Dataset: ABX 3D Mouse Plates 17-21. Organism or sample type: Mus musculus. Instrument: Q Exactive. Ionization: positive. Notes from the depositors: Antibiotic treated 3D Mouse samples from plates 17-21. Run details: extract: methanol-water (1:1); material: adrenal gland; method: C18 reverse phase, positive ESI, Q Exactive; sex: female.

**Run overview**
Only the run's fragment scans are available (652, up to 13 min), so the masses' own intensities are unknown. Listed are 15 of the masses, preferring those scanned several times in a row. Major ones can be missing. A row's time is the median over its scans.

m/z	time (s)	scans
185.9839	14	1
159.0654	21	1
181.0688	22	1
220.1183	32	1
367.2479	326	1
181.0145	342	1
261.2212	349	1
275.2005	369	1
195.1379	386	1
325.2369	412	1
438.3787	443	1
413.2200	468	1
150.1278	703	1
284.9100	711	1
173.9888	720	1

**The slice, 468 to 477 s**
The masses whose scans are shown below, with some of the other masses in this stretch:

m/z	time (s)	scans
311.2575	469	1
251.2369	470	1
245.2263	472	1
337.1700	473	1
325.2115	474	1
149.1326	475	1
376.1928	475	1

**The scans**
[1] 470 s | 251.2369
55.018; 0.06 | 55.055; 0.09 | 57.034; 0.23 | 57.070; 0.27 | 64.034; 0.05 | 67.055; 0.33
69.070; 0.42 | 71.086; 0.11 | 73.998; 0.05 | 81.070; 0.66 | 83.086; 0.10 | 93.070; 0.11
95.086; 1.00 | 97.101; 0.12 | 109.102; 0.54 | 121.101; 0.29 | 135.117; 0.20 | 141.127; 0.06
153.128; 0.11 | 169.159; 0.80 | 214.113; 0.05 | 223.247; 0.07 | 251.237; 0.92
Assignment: Composition C17H31O+; not identified further. (p = 1.00) Class: Organooxygen compounds.

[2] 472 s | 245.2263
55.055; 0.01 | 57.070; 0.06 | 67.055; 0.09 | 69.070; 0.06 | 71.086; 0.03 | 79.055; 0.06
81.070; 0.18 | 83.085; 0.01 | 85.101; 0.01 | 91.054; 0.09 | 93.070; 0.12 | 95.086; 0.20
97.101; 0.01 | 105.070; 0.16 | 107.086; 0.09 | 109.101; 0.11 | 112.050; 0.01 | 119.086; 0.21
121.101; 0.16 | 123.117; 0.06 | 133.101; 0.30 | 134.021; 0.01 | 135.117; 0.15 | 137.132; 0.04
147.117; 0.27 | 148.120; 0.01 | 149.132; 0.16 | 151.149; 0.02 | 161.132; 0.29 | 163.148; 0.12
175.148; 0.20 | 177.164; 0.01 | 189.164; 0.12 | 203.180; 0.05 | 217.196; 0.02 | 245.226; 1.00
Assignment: Composition C18H29+; not identified further. (p = 1.00)

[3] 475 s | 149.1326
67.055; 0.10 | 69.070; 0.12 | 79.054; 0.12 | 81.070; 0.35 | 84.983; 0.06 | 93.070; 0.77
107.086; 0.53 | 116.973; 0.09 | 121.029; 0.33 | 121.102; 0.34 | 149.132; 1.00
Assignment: Composition C11H17+; not identified further. (p = 1.00)

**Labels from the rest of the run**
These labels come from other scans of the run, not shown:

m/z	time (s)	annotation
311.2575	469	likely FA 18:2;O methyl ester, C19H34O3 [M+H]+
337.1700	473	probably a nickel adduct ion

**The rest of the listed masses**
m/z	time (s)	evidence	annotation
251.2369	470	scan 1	C17H31O+
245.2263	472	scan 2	C18H29+
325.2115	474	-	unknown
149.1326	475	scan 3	C11H17+
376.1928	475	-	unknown